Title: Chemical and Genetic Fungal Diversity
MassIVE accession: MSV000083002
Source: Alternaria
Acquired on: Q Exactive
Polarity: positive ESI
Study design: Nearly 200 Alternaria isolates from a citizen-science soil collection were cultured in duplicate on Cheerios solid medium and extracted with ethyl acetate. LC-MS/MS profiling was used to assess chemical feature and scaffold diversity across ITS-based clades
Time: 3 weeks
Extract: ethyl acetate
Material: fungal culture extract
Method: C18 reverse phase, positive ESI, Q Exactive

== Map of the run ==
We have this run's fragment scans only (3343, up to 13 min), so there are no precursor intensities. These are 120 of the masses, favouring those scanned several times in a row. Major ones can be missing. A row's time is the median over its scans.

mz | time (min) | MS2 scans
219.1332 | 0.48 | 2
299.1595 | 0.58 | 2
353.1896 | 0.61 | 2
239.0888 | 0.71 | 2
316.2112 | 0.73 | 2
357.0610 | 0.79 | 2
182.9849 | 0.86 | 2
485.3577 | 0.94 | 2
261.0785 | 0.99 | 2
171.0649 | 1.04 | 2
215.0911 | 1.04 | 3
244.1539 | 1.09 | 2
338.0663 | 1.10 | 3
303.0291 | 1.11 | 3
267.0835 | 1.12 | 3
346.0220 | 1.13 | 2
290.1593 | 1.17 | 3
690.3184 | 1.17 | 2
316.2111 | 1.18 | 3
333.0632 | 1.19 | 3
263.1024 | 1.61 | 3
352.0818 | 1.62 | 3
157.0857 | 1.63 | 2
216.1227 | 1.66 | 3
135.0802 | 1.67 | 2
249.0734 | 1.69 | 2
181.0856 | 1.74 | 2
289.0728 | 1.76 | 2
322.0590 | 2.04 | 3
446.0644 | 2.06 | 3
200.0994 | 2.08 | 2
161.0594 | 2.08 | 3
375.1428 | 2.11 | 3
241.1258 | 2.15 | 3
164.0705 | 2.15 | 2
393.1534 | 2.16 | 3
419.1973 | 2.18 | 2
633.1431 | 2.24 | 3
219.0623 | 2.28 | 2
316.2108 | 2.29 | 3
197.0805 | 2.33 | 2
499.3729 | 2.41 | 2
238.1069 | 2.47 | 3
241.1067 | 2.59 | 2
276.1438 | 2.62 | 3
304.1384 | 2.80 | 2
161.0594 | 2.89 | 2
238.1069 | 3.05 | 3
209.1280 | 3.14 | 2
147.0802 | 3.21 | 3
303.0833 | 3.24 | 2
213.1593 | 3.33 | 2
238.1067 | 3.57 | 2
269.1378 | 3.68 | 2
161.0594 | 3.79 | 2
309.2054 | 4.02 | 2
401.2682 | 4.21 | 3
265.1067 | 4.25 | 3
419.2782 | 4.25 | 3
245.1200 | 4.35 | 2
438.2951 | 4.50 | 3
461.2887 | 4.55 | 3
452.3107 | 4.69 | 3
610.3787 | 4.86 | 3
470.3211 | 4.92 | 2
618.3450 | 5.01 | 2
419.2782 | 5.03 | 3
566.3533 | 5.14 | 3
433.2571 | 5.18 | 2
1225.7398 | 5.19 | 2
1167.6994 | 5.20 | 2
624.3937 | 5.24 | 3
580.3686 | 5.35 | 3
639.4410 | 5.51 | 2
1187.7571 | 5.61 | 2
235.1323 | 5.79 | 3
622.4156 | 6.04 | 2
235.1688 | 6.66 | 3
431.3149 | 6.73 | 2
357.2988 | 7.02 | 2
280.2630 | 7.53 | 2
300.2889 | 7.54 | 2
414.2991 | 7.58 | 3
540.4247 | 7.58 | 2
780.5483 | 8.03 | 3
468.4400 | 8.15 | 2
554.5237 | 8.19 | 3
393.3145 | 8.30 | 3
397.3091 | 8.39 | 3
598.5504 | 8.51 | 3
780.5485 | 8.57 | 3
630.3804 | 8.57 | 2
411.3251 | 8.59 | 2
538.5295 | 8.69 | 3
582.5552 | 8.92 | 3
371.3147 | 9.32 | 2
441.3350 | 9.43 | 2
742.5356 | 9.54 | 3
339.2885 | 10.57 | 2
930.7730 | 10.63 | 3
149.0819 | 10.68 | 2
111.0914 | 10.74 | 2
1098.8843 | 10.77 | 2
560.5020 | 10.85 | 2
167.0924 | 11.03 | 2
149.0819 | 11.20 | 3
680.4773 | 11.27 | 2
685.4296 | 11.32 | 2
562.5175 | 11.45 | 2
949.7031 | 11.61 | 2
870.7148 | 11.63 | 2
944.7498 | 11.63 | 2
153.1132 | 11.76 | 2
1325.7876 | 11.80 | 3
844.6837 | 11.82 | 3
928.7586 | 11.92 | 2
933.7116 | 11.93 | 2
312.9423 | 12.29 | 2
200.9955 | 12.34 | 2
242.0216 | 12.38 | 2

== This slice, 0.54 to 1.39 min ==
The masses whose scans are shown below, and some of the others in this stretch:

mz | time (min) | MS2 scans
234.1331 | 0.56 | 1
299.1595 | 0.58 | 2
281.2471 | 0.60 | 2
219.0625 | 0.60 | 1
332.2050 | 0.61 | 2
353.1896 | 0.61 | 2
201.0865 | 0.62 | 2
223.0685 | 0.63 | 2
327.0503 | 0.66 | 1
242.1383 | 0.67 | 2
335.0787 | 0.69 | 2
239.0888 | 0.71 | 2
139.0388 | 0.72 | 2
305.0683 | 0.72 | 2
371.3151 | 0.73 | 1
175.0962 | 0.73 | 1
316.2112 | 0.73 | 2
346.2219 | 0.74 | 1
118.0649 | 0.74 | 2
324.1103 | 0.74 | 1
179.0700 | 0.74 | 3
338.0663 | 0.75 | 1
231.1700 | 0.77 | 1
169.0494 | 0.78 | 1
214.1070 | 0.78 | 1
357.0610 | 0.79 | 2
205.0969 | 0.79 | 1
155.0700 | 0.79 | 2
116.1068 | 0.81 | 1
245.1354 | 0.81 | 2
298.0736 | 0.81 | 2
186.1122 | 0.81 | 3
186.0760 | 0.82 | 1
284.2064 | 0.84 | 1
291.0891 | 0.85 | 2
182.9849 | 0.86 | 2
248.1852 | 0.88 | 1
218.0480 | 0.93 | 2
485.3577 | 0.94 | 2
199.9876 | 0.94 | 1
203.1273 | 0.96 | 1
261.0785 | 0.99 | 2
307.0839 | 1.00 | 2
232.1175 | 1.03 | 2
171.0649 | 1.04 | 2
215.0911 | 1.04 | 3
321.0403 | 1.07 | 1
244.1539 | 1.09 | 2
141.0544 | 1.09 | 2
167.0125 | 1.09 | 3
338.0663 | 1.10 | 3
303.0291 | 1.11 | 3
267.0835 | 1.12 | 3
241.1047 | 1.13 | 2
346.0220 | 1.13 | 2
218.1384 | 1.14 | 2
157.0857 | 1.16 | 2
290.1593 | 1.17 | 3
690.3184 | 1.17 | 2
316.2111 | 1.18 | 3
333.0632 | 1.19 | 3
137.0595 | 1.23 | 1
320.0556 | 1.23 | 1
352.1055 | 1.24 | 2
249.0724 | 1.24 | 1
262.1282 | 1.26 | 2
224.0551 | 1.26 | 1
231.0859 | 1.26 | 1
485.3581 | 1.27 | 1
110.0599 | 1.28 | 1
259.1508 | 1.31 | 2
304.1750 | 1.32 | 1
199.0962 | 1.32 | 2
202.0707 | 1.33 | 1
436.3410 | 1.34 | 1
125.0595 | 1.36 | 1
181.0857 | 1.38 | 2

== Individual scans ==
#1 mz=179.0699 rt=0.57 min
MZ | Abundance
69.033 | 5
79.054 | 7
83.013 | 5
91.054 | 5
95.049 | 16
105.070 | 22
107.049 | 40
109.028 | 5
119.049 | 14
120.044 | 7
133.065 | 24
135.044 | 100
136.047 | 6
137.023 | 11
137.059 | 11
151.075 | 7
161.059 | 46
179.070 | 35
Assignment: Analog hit: Caffeic acid | O=C(O)C=Cc1ccc(O)c(O)c1 | [M+H-H2O]+ | delta +16.0313 | +CH4. Ion formula C10H11O3+. The scaffold is a hypothesis.
Assigned peaks: 179.070 = C10H11O3+ precursor; 161.059 = C10H9O2+ loss of H2O; 151.075 = C9H11O2+ loss of CO; 135.044 = C8H7O2+ loss of C2H4O; 133.065 = C9H9O+ loss of CH2O2; 107.049 = C7H7O+ loss of C3H4O2; 105.070 = C8H9+ loss of C2H2O3; 95.049 = C6H7O+ loss of C4H4O2; 79.054 = C6H7+ loss of C4H4O3

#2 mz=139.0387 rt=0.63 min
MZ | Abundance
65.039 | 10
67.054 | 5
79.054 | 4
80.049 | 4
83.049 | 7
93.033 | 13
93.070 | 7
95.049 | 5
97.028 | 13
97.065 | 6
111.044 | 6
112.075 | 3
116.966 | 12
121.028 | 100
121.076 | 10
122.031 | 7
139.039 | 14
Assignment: The ion is C7H7O3+.
Assigned peaks: 139.039 = C7H7O3+ precursor; 121.028 = C7H5O2+ loss of H2O; 111.044 = C6H7O2+ loss of CO; 97.028 = C5H5O2+ loss of C2H2O; 95.049 = C6H7O+ loss of CO2; 93.033 = C6H5O+ loss of CH2O2; 83.049 = C5H7O+ loss of C2O2; 67.054 = C5H7+ loss of C2O3; 65.039 = C5H5+ loss of C2H2O3

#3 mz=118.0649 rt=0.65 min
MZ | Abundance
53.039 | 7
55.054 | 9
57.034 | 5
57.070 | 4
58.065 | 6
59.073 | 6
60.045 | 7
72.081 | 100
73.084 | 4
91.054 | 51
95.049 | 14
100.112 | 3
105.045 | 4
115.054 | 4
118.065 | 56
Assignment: Tentative composition C8H8N+.

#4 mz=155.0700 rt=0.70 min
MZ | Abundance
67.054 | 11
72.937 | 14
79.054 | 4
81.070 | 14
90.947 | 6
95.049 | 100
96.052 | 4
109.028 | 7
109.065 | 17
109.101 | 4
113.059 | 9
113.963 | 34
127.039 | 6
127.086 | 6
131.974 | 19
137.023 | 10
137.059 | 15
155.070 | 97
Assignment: The ion is C8H11O3+.
Assigned peaks: 155.070 = C8H11O3+ precursor; 137.059 = C8H9O2+ loss of H2O; 127.039 = C6H7O3+ loss of C2H4; 113.059 = C6H9O2+ loss of C2H2O; 109.065 = C7H9O+ loss of CH2O2; 109.028 = C6H5O2+ loss of C2H6O; 95.049 = C6H7O+ loss of C2H4O2; 81.070 = C6H9+ loss of C2H2O3; 79.054 = C6H7+ loss of C2H4O3; 67.054 = C5H7+ loss of C3H4O3

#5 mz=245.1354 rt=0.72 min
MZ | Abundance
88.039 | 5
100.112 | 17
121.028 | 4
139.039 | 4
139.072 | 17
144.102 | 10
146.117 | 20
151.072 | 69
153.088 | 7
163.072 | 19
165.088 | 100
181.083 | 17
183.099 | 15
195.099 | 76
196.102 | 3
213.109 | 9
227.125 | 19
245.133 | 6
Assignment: Tentative composition C8H17N6O3+.
Assigned peaks: 245.133 = C8H17N6O3+ precursor; 227.125 = C8H15N6O2+ loss of H2O; 213.109 = C7H13N6O2+ loss of CH4O; 195.099 = C7H11N6O+; 183.099 = C6H11N6O+ loss of C2H6O2; 181.083 = C6H9N6O+; 165.088 = C6H9N6+; 163.072 = C6H7N6+; 88.039 = C3H6NO2+ loss of C5H11N5O

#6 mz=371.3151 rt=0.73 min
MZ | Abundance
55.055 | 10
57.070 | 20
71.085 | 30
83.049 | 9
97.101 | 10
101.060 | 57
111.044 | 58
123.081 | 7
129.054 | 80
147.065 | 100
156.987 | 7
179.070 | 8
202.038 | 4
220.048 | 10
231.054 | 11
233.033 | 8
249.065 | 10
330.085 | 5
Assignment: Formula C22H42O4, ion [M+H]+. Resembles Di(2-ethylhexyl) adipate (CCCCC(CC)COC(=O)CCCCC(=O)OCC(CC)CCCC) but not peak for peak; possibly an isomer.
Assigned peaks: 147.065 = C6H11O4+; 129.054 = C6H9O3+; 111.044 = C6H7O2+; 101.060 = C5H9O2+; 83.049 = C5H7O+; 71.085 = C5H11+; 57.070 = C4H9+; 55.055 = C4H7+

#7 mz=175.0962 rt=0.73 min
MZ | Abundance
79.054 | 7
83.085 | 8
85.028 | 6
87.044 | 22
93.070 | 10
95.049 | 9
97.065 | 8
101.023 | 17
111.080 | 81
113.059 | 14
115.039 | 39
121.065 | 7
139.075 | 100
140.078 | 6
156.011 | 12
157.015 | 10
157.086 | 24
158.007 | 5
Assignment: Likely formula C8H14O4 ([M+H]+, ion C8H15O4+).
Assigned peaks: 157.086 = C8H13O3+ loss of H2O; 139.075 = C8H11O2+ loss of 2 H2O; 121.065 = C8H9O+ loss of 3 H2O; 115.039 = C5H7O3+ loss of C3H8O; 113.059 = C6H9O2+ loss of C2H6O2; 111.080 = C7H11O+ loss of CH2O2 + H2O; 101.023 = C4H5O3+ loss of C4H10O; 97.065 = C6H9O+ loss of C2H6O3; 95.049 = C6H7O+; 93.070 = C7H9+; 87.044 = C4H7O2+ loss of C4H8O2; 85.028 = C4H5O2+ loss of C4H10O2; 83.085 = C6H11+ loss of C2H4O4; 79.054 = C6H7+

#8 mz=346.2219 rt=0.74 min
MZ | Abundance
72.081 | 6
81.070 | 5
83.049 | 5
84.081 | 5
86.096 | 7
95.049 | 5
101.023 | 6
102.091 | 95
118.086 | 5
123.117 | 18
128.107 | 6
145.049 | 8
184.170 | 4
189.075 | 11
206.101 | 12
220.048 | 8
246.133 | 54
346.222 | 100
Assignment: Likely formula C17H31NO6 ([M+H]+, ion C17H32NO6+).
Possible structures for C17H31NO6 [M+H]+ (probability): CC1(C)CC(O)CC(C)(C)N1CCOC(=O)CCC(=O)OCCO (in silico) (16%); COC(=O)CC(OCCN1C(C)(C)CC(O)CC1(C)C)C(=O)OC (3%); something else (81%)
Assigned peaks: 346.222 = C17H32NO6+ precursor; 246.133 = C11H20NO5+ loss of C6H12O; 206.101 = C8H16NO5+ loss of C9H16O; 189.075 = C8H13O5+ loss of C9H19NO; 184.170 = C11H22NO+ loss of C6H10O5; 145.049 = C6H9O4+; 128.107 = C7H14NO+; 123.117 = C9H15+; 118.086 = C5H12NO2+; 102.091 = C5H12NO+; 101.023 = C4H5O3+; 95.049 = C6H7O+; 86.096 = C5H12N+; 84.081 = C5H10N+; 83.049 = C5H7O+; 81.070 = C6H9+; 72.081 = C4H10N+

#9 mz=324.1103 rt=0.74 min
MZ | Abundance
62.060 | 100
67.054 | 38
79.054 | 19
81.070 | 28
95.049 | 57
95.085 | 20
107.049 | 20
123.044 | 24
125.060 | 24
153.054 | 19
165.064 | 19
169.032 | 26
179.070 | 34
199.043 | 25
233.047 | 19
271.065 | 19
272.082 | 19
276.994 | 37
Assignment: Neutral losses: C3H9NO2 to 233.047. Formula candidates: C12H22NO7S+ 0.74. If C12H22NO7S+: fragments: 233.047 C9H13O5S+, 199.043 C9H11O3S+, 179.070 C10H11O3+, 169.032 C8H9O2S+, 153.054 C8H9O3+, 125.060 C7H9O2+, 123.044 C7H7O2+, 107.049 C7H7O+, 95.085 C7H11+, 95.049 C6H7O+, 81.070 C6H9+, 79.054 C6H7+, 67.054 C5H7+, 62.060 C2H8NO+. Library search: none.

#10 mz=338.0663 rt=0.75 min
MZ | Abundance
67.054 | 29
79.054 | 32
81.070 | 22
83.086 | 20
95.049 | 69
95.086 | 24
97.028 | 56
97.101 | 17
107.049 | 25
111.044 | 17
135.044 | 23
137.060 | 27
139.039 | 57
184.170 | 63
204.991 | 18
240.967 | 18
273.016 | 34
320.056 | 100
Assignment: Likely formula C12H14Cl2N2O4 ([M+NH4]+, ion C12H18Cl2N3O4+). This scan alone may not settle the call.
Possible structures for C12H14Cl2N2O4 [M+NH4]+ (probability): NC(=O)c1ccc(C(O)C(CO)NC(=O)C(Cl)Cl)cc1 (13%); O=CNc1ccc(C(O)C(CO)NC(=O)C(Cl)Cl)cc1 (in silico) (9%); something else (78%)
Assigned peaks: 320.056 = C12H16Cl2N3O3+ loss of H2O; 139.039 = C7H7O3+ loss of C5H11Cl2N3O; 137.060 = C8H9O2+; 135.044 = C8H7O2+; 111.044 = C6H7O2+; 107.049 = C7H7O+; 97.101 = C7H13+; 97.028 = C5H5O2+; 95.086 = C7H11+; 95.049 = C6H7O+; 83.086 = C6H11+; 81.070 = C6H9+; 79.054 = C6H7+; 67.054 = C5H7+

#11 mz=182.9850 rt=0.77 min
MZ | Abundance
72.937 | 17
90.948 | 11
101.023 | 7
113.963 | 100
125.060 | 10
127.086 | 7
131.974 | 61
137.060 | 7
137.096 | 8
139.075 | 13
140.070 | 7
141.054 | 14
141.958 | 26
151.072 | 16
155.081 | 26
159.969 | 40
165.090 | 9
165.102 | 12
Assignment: Probably not a sample metabolite as such: iron adduct ion, FeC5H7N2O2+. This scan alone may not settle the call.

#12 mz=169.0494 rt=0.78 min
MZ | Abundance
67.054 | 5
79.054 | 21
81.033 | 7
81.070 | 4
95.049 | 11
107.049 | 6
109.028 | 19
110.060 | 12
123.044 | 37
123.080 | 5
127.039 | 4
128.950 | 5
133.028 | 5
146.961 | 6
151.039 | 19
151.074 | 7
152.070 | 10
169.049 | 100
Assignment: Likely formula C8H8O4 ([M+H]+, ion C8H9O4+).
Possible structures for C8H8O4 [M+H]+ (probability): Norcantharidin, O=C1OC(=O)C2C3CCC(O3)C12 (9%); 5,7,9-trioxatricyclo[6.3.0.02,6]undec-10-en-4-one, O=C1CC2C(O1)OC1OC=CC12 (4%); something else (87%)
Assigned peaks: 169.049 = C8H9O4+ precursor; 151.039 = C8H7O3+ loss of H2O; 133.028 = C8H5O2+ loss of 2 H2O; 127.039 = C6H7O3+ loss of C2H2O; 123.044 = C7H7O2+ loss of CH2O2; 109.028 = C6H5O2+ loss of C2H4O2; 107.049 = C7H7O+ loss of CH2O3; 95.049 = C6H7O+ loss of C2H2O3; 81.070 = C6H9+ loss of C2O4; 81.033 = C5H5O+ loss of C3H4O3; 79.054 = C6H7+ loss of C2H2O4; 67.054 = C5H7+ loss of C3H2O4

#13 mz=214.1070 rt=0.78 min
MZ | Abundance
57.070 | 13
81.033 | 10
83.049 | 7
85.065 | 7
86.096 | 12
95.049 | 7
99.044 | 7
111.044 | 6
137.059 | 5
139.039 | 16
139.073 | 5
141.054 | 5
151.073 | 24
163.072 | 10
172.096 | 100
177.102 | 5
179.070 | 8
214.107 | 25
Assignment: The ion is C10H16NO4+.
Assigned peaks: 214.107 = C10H16NO4+ precursor; 179.070 = C10H11O3+ loss of H2O + NH3; 172.096 = C8H14NO3+ loss of C2H2O; 141.054 = C7H9O3+ loss of C3H7NO; 139.039 = C7H7O3+ loss of C3H9NO; 137.059 = C8H9O2+ loss of C2H7NO2; 111.044 = C6H7O2+ loss of C4H9NO2; 99.044 = C5H7O2+ loss of C5H9NO2; 95.049 = C6H7O+ loss of C4H9NO3; 86.096 = C5H12N+ loss of C5H4O4; 85.065 = C5H9O+ loss of C5H7NO3; 83.049 = C5H7O+ loss of C5H9NO3; 81.033 = C5H5O+ loss of C5H11NO3; 57.070 = C4H9+ loss of C6H7NO4

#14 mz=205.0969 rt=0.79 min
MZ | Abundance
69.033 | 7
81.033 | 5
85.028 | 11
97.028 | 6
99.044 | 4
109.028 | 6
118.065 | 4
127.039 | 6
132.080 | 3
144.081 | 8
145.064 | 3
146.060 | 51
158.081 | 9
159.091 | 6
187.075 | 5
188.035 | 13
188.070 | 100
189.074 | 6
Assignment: Formula C11H12N2O2, ion [M+H]+. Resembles Tryptophan (NC(Cc1c[nH]c2ccccc12)C(=O)O) but not peak for peak; possibly an isomer. Could also be O=C(O)CNCc1c[nH]c2ccccc12.
Assigned peaks: 188.070 = C11H10NO2+ loss of NH3; 159.091 = C10H11N2+ loss of CH2O2; 146.060 = C9H8NO+ loss of C2H5NO; 144.081 = C10H10N+ loss of CH3NO2; 132.080 = C9H10N+ loss of C2H3NO2; 118.065 = C8H8N+ loss of C3H5NO2

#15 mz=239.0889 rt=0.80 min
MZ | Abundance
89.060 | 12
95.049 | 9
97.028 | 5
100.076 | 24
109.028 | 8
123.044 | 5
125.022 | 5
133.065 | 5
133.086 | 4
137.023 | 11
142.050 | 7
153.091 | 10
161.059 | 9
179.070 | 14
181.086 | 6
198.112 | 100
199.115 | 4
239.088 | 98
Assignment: Tentative composition C10H16NaO5+. Another ion of the same compound would help confirm this.

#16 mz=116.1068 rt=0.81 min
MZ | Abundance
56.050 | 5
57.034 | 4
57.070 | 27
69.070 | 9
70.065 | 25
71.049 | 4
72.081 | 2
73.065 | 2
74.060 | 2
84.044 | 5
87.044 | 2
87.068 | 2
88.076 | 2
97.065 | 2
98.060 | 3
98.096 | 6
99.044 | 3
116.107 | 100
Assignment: The ion is C6H14NO+.
Assigned peaks: 116.107 = C6H14NO+ precursor; 98.096 = C6H12N+ loss of H2O; 88.076 = C4H10NO+ loss of C2H4; 74.060 = C3H8NO+ loss of C3H6; 73.065 = C4H9O+ loss of C2H5N; 72.081 = C4H10N+ loss of C2H4O; 71.049 = C4H7O+ loss of C2H7N; 70.065 = C4H8N+ loss of C2H6O; 69.070 = C5H9+ loss of CH5NO; 57.070 = C4H9+ loss of C2H5NO; 57.034 = C3H5O+ loss of C3H9N; 56.050 = C3H6N+ loss of C3H8O

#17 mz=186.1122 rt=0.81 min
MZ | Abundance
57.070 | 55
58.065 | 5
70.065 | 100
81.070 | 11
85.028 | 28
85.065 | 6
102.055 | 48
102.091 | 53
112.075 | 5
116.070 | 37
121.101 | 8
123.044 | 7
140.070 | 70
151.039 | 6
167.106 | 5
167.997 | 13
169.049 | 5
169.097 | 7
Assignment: Likely formula C9H15NO3 ([M+H]+, ion C9H16NO3+).
Assigned peaks: 140.070 = C7H10NO2+ loss of C2H6O; 123.044 = C7H7O2+; 116.070 = C5H10NO2+ loss of C4H6O; 112.075 = C6H10NO+ loss of C3H6O2; 102.091 = C5H12NO+ loss of C4H4O2; 102.055 = C4H8NO2+ loss of C5H8O; 85.065 = C5H9O+ loss of C4H7NO2; 85.028 = C4H5O2+ loss of C5H11NO; 81.070 = C6H9+ loss of C3H7NO3; 70.065 = C4H8N+ loss of C5H8O3; 58.065 = C3H8N+ loss of C6H8O3; 57.070 = C4H9+ loss of C5H7NO3

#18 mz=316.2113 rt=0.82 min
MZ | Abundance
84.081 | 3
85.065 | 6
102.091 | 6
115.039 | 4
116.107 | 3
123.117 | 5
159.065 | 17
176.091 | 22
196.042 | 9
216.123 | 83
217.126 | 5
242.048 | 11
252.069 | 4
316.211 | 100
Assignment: Tentatively COC(=O)CCC(=O)OCCN1C(C)(C)CC(O)CC1(C)C (C16H29NO5, [M+H]+).
Possible structures for C16H29NO5 [M+H]+ (probability): COC(=O)CCC(=O)OCCN1C(C)(C)CC(O)CC1(C)C (64%); C=C(CC(=O)OC)OOCCN1C(C)(C)CC(O)CC1(C)C (6%); COC(=O)CCC(=O)OCCN1C(C)(C)CCC(O)C1(C)C (3%); something else (27%)
Assigned peaks: 316.211 = C16H30NO5+ precursor; 216.123 = C10H18NO4+ loss of C6H12O; 176.091 = C7H14NO4+ loss of C9H16O; 159.065 = C7H11O4+ loss of C9H19NO; 123.117 = C9H15+ loss of C7H15NO5; 115.039 = C5H7O3+; 102.091 = C5H12NO+; 85.065 = C5H9O+

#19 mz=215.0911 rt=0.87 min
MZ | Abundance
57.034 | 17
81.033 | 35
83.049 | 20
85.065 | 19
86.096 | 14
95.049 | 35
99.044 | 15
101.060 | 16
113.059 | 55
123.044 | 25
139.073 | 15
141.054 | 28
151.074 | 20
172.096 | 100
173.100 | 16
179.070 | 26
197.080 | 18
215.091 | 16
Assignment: Neutral losses: H2O to 197.080, 2 H2O to 179.070, CH2O2 + H2O to 151.074, C5H8O4 to 83.049. Fragments with one fitting formula: 141.054 C7H9O3+, 123.044 C7H7O2+, 113.059 C6H9O2+, 101.060 C5H9O2+, 99.044 C5H7O2+, 95.049 C6H7O+, 85.065 C5H9O+, 83.049 C5H7O+, 81.033 C5H5O+, 57.034 C3H5O+. No confident formula. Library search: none.

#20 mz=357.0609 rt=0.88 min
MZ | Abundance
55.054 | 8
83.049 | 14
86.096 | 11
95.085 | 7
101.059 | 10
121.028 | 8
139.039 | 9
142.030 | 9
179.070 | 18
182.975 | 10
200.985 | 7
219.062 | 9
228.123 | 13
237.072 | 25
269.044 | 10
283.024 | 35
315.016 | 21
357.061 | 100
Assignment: Fragments with one fitting formula: 139.039 C7H7O3+, 101.059 C5H9O2+, 95.085 C7H11+, 86.096 C5H12N+, 83.049 C5H7O+, 55.054 C4H7+. Often a marker: 86.096 (leucine or isoleucine immonium); isomers are possible. No confident formula. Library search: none.

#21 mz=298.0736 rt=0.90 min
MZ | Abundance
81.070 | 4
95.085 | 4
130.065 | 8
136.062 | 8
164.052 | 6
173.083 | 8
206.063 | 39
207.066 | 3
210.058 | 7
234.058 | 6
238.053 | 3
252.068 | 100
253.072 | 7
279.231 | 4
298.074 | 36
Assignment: Likely formula C13H15NO5S ([M+H]+, ion C13H16NO5S+).
Assigned peaks: 298.074 = C13H16NO5S+ precursor; 252.068 = C12H14NO3S+ loss of CH2O2; 234.058 = C12H12NO2S+ loss of CH2O2 + H2O; 210.058 = C10H12NO2S+ loss of C3H4O3; 206.063 = C11H12NOS+ loss of C2H4O4; 164.052 = C9H10NS+ loss of C4H6O5; 130.065 = C9H8N+ loss of C4H8O5S; 81.070 = C6H9+

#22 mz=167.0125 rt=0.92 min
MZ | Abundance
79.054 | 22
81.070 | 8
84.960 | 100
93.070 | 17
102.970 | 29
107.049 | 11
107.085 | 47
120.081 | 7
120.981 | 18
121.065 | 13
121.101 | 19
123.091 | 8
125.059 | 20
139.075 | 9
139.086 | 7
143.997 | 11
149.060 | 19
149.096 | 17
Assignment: Reads as inorganic or metal-containing ion. This scan alone may not settle the call.

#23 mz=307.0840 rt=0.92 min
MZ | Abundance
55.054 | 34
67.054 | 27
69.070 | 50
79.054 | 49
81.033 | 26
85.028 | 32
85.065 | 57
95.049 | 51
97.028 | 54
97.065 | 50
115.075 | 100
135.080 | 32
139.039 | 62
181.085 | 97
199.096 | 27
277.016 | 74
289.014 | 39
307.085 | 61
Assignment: Fragments with one fitting formula: 139.039 C7H7O3+, 135.080 C9H11O+, 115.075 C6H11O2+, 97.065 C6H9O+, 97.028 C5H5O2+, 95.049 C6H7O+, 85.065 C5H9O+, 85.028 C4H5O2+, 81.033 C5H5O+, 79.054 C6H7+, 69.070 C5H9+, 67.054 C5H7+, 55.054 C4H7+. No confident formula. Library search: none.

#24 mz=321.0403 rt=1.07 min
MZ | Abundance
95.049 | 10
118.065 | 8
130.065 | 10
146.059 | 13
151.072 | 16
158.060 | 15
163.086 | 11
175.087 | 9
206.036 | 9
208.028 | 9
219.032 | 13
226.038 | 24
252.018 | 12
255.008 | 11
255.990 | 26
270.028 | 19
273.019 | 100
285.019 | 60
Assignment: Tentatively NC(=O)c1ccc(C(O)C(CO)NC(=O)C(Cl)Cl)cc1 or a related isomer (C12H14Cl2N2O4, [M+H]+).
Possible structures for C12H14Cl2N2O4 [M+H]+ (probability): NC(=O)c1ccc(C(O)C(CO)NC(=O)C(Cl)Cl)cc1 (41%); something else (59%)
Assigned peaks: 285.019 = C12H11Cl2N2O2+ loss of 2 H2O; 273.019 = C11H11Cl2N2O2+ loss of CH4O2; 255.008 = C11H9Cl2N2O+; 252.018 = C9H12Cl2NO3+ loss of C3H3NO; 219.032 = C11H8ClN2O+; 208.028 = C8H12Cl2NO+ loss of C4H3NO3; 206.036 = C11H9ClNO+; 175.087 = C10H11N2O+ loss of C2H4Cl2O3; 163.086 = C9H11N2O+ loss of C3H4Cl2O3; 158.060 = C10H8NO+; 146.059 = C9H8NO+ loss of C3H7Cl2NO3; 130.065 = C9H8N+ loss of C3H7Cl2NO4; 118.065 = C8H8N+; 95.049 = C6H7O+

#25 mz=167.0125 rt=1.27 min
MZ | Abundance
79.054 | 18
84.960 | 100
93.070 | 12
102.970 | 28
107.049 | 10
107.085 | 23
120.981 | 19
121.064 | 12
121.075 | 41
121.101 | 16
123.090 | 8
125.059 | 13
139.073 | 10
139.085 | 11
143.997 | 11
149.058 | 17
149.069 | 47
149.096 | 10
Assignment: Reads as inorganic or metal-containing ion. This scan alone may not settle the call.

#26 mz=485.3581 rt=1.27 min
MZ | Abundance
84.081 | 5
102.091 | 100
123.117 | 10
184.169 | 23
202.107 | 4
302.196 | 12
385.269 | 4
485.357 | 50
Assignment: [M+H]+ of C26H48N2O6, probably CC1(C)CC(OC(=O)CCC(=O)OC2CC(C)(C)N(CCO)C(C)(C)C2)CC(C)(C)N1CCO. Likely class: Piperidines.
Possible structures for C26H48N2O6 [M+H]+ (probability): CC1(C)CC(OC(=O)CCC(=O)OC2CC(C)(C)N(CCO)C(C)(C)C2)CC(C)(C)N1CCO (72%); CCON1C(C)(C)CC(OC(=O)CCC(=O)OC2CC(C)(C)N(OCC)C(C)(C)C2)CC1(C)C (4%); something else (24%)
Assigned peaks: 485.357 = C26H49N2O6+ precursor; 385.269 = C20H37N2O5+ loss of C6H12O; 302.196 = C15H28NO5+ loss of C11H21NO; 184.169 = C11H22NO+; 123.117 = C9H15+; 102.091 = C5H12NO+; 84.081 = C5H10N+ tetrahydropyridinium (piperidine type)

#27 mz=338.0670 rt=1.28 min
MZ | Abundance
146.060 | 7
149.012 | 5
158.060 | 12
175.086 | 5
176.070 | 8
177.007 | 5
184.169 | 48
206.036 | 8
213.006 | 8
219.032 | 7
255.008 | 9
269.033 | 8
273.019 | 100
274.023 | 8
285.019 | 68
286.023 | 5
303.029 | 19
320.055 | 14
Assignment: Reads as metal adduct ion.

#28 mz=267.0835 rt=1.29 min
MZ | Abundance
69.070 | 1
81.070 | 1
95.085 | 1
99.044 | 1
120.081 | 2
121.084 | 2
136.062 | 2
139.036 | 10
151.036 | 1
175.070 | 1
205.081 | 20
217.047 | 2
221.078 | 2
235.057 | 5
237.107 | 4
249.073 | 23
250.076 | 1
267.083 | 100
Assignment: Neutral losses: H2O to 249.073, CH4O to 235.057. Formula candidates: C9H11N6O4+ 0.74. Top candidate: [M+H]+ of C9H10N6O4. If C9H11N6O4+: assigned ions: 249.073 C9H9N6O3+, 235.057 C8H7N6O3+, 221.078 C8H9N6O2+, 217.047 C8H5N6O2+, 136.062 C5H6N5+, 99.044 C5H7O2+, 69.070 C5H9+. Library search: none.

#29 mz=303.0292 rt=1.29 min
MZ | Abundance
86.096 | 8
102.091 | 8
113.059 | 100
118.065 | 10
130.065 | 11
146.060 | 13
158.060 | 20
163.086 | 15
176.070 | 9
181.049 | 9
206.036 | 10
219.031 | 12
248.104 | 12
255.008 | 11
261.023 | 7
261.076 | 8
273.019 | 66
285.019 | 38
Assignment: This mass peaks at the same time as that of scan 24, and together they fit one molecule, C12H14Cl2N2O4, as [M+H]+ there and [M+H-H2O]+ here. That would make the ion C12H13Cl2N2O3+.
Assigned peaks: 285.019 = C12H11Cl2N2O2+ loss of H2O; 273.019 = C11H11Cl2N2O2+ loss of CH2O; 255.008 = C11H9Cl2N2O+ loss of CH4O2; 219.031 = C11H8ClN2O+; 206.036 = C11H9ClNO+ loss of CH4ClNO2; 176.070 = C10H10NO2+ loss of C2H3Cl2NO; 163.086 = C9H11N2O+ loss of C3H2Cl2O2; 158.060 = C10H8NO+ loss of C2H5Cl2NO2; 146.060 = C9H8NO+ loss of C3H5Cl2NO2; 130.065 = C9H8N+ loss of C3H5Cl2NO3; 118.065 = C8H8N+ loss of C4H5Cl2NO3; 113.059 = C6H9O2+ loss of C6H4Cl2N2O

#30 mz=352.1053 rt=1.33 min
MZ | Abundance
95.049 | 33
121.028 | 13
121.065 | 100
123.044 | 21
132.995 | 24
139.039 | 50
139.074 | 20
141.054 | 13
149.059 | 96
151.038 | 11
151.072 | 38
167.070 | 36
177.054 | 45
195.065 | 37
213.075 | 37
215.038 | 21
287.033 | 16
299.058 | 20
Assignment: Probably not a sample metabolite as such: calcium adduct ion, CaC15H22NO6+.

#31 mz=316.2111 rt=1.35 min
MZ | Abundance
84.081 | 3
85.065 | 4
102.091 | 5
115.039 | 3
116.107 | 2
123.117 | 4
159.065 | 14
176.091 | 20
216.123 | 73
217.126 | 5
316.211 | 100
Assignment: Tentatively COC(=O)CCC(=O)OCCN1C(C)(C)CC(O)CC1(C)C (C16H29NO5, [M+H]+).
Possible structures for C16H29NO5 [M+H]+ (probability): COC(=O)CCC(=O)OCCN1C(C)(C)CC(O)CC1(C)C (66%); C=C(CC(=O)OC)OOCCN1C(C)(C)CC(O)CC1(C)C (6%); COC(=O)CCC(=O)OCCN1C(C)(C)CCC(O)C1(C)C (3%); something else (25%)
Assigned peaks: 316.211 = C16H30NO5+ precursor; 216.123 = C10H18NO4+ loss of C6H12O; 176.091 = C7H14NO4+ loss of C9H16O; 159.065 = C7H11O4+ loss of C9H19NO; 123.117 = C9H15+ loss of C7H15NO5; 115.039 = C5H7O3+; 102.091 = C5H12NO+; 85.065 = C5H9O+

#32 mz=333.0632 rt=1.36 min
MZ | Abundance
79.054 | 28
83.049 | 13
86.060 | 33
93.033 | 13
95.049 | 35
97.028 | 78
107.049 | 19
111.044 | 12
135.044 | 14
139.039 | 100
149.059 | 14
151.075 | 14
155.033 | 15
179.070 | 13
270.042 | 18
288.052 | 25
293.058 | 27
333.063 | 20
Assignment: Probably not a sample metabolite as such: calcium adduct ion, CaC15H17O6+.

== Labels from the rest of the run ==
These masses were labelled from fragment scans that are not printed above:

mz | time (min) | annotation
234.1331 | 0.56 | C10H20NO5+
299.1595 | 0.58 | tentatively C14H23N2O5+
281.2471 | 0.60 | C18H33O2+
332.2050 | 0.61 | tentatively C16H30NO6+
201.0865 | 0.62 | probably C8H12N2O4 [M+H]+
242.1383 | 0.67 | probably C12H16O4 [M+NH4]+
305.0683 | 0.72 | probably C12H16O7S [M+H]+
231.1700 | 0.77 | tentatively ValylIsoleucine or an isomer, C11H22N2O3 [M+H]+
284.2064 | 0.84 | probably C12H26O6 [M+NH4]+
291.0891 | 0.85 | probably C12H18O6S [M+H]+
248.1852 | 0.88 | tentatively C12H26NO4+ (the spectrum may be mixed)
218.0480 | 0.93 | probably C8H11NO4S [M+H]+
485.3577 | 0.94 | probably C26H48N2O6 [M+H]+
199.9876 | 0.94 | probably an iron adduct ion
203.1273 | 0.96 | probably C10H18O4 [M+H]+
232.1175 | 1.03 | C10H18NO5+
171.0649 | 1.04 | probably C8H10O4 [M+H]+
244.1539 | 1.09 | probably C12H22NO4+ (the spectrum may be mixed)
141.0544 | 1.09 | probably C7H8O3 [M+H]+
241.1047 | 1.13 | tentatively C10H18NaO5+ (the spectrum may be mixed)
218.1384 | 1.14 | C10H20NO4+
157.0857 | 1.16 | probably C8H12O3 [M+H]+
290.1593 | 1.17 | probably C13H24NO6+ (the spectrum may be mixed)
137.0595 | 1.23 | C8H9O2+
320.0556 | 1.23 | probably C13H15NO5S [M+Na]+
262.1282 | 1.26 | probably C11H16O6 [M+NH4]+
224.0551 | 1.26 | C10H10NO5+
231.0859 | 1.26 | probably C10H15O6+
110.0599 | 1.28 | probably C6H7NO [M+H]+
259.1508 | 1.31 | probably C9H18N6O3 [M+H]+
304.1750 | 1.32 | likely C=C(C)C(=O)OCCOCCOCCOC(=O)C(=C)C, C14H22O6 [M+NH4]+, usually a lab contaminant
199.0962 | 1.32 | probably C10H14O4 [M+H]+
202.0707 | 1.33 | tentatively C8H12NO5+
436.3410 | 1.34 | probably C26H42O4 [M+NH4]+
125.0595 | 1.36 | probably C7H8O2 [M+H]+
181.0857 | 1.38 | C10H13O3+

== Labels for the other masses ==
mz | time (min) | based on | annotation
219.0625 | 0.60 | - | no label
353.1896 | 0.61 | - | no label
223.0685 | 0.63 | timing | probably [M+Na]+ of the molecule that gives 201.0865 (C8H12N2O4)
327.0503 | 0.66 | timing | probably [M+Na]+ of the molecule that gives 305.0683 (C12H16O7S)
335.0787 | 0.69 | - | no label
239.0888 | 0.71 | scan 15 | tentatively C10H16NaO5+
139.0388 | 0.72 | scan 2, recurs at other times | C7H7O3+ (perhaps background, or a peak's tail)
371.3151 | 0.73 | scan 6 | tentatively Di(2-ethylhexyl) adipate or an isomer, C22H42O4 [M+H]+, usually a lab contaminant
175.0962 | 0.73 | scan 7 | probably C8H14O4 [M+H]+
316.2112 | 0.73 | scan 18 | tentatively COC(=O)CCC(=O)OCCN1C(C)(C)CC(O)CC1(C)C, C16H29NO5 [M+H]+, usually a lab contaminant
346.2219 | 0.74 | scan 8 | probably C17H31NO6 [M+H]+
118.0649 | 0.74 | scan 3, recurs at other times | tentatively C8H8N+ (perhaps background, or a peak's tail)
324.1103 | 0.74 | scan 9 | no label
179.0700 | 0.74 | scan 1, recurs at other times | C10H11O3+ (perhaps background, or a peak's tail)
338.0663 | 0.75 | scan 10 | probably C12H14Cl2N2O4 [M+NH4]+
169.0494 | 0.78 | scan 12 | probably C8H8O4 [M+H]+
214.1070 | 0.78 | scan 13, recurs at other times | C10H16NO4+ (perhaps background, or a peak's tail)
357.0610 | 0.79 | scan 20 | no label
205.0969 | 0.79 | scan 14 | tentatively Tryptophan or an isomer, C11H12N2O2 [M+H]+
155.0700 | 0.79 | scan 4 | C8H11O3+
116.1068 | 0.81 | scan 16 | C6H14NO+
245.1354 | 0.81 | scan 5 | tentatively C8H17N6O3+
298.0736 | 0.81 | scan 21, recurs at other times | probably C13H15NO5S [M+H]+ (perhaps background, or a peak's tail)
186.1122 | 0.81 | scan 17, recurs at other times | probably C9H15NO3 [M+H]+ (perhaps background, or a peak's tail)
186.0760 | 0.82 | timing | probably [M+NH4]+ of the molecule that gives 169.0494 (C8H8O4)
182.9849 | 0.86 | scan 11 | probably an iron adduct ion
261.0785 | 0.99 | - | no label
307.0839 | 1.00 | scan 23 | no label
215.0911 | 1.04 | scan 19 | no label
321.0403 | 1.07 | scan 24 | tentatively NC(=O)c1ccc(C(O)C(CO)NC(=O)C(Cl)Cl)cc1 or an isomer, C12H14Cl2N2O4 [M+H]+
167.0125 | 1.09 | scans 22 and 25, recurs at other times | probably an inorganic or metal-containing ion (perhaps background, or a peak's tail)
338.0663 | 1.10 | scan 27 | probably a metal adduct ion
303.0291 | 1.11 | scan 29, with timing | probably [M+H-H2O]+ of the molecule that gives 321.0403 (tentatively NC(=O)c1ccc(C(O)C(CO)NC(=O)C(Cl)Cl)cc1 or an isomer)
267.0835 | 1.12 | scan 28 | no label
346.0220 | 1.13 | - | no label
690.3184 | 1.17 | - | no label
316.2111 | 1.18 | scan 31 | tentatively COC(=O)CCC(=O)OCCN1C(C)(C)CC(O)CC1(C)C, C16H29NO5 [M+H]+, usually a lab contaminant
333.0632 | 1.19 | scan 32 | probably a calcium adduct ion
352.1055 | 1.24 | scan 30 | probably a calcium adduct ion
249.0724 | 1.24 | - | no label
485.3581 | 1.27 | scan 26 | likely CC1(C)CC(OC(=O)CCC(=O)OC2CC(C)(C)N(CCO)C(C)(C)C2)CC(C)(C)N1CCO, C26H48N2O6 [M+H]+, usually a lab contaminant

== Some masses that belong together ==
- At 0.62 min, 2 masses probably come from one molecule, C8H12N2O4: 201.0865 [M+H]+ and 223.0685 [M+Na]+.
- At 0.72 min, 2 masses probably come from one molecule, C12H16O7S: 305.0683 [M+H]+ and 327.0503 [M+Na]+.
- At 0.78 min, 2 masses probably come from one molecule, C8H8O4: 169.0494 [M+H]+ and 186.0760 [M+NH4]+.
- At 1.07 min, 2 masses probably come from one molecule, tentatively NC(=O)c1ccc(C(O)C(CO)NC(=O)C(Cl)Cl)cc1 or an isomer (C12H14Cl2N2O4): 321.0403 [M+H]+ and 303.0291 [M+H-H2O]+.